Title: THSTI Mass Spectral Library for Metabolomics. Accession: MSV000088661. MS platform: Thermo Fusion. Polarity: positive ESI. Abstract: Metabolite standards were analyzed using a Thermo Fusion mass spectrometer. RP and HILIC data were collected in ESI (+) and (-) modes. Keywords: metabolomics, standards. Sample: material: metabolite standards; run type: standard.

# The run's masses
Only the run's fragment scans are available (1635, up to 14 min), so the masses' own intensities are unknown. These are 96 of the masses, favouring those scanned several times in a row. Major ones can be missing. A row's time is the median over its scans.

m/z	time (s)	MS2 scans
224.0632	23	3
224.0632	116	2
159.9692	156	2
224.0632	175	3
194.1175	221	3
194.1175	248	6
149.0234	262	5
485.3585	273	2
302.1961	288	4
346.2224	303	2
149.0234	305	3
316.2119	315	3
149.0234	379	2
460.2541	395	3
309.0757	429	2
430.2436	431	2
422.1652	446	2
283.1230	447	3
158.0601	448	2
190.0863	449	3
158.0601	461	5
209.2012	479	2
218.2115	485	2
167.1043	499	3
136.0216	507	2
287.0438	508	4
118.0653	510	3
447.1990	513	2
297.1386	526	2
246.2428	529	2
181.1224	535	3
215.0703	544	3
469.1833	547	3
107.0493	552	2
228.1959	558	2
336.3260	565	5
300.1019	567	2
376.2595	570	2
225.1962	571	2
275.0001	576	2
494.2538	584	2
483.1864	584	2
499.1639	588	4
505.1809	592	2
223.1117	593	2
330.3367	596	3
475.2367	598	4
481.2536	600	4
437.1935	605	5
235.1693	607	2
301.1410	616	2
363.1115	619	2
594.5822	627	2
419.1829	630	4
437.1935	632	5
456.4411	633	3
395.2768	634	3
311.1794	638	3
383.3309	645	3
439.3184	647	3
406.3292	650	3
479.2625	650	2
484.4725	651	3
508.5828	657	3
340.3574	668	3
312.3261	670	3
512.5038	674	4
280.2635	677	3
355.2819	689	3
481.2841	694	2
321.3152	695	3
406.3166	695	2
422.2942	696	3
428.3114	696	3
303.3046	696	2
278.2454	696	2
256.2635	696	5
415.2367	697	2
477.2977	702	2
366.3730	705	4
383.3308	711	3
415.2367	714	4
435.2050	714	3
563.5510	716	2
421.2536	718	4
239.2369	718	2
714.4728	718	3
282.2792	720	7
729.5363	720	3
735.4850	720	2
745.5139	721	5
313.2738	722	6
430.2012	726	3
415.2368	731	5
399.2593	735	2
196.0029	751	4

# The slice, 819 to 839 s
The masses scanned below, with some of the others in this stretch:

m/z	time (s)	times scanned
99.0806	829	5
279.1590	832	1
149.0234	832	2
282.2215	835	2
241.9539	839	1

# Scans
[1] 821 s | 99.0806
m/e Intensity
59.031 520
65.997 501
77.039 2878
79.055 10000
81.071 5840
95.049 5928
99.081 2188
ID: Ion C6H11O+, likely [M+H]+ of C6H10O; structure open.

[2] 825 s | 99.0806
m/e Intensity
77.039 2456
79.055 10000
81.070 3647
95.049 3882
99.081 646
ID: Ion C6H11O+, likely [M+H]+ of C6H10O; structure open.

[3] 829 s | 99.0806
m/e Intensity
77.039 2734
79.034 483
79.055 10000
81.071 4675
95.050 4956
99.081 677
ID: Ion C6H11O+, likely [M+H]+ of C6H10O; structure open.

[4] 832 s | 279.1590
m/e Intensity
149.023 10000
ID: Ion C16H23O4+, likely [M+H]+ of C16H22O4; structure open. (p = 0.83). Likely class: Benzene and substituted derivatives.
Annotated peaks:
- 149.023 = C8H5O3+

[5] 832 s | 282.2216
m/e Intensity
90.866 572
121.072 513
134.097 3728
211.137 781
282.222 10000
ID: Ion C20H28N+, likely [M+H]+ of C20H27N; structure open. (p = 0.90).
Annotated peaks:
- 282.222 = precursor
- 211.137 = C15H17N+•
- 134.097 = C9H12N+

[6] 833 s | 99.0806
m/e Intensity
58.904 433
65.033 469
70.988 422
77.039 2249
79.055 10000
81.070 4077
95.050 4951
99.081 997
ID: Ion C6H11O+, likely [M+H]+ of C6H10O; structure open.

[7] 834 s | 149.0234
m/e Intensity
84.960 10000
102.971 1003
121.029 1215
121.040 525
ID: Composition C8H5O3+; not identified further. May be an in-source fragment. Some main peaks are unassigned, so the spectrum may be mixed.

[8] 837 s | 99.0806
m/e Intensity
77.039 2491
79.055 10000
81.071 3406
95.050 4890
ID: Ion C6H11O+, likely [M+H]+ of C6H10O; structure open.

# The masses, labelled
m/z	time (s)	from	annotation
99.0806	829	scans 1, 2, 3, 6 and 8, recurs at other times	probably C6H10O [M+H]+ (perhaps background, or a peak's tail)
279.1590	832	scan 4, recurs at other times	probably C16H22O4 [M+H]+ (perhaps background, or a peak's tail)
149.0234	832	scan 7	probably C8H5O3+ (the spectrum may be mixed)
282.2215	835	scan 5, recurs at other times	probably C20H27N [M+H]+ (perhaps background, or a peak's tail)
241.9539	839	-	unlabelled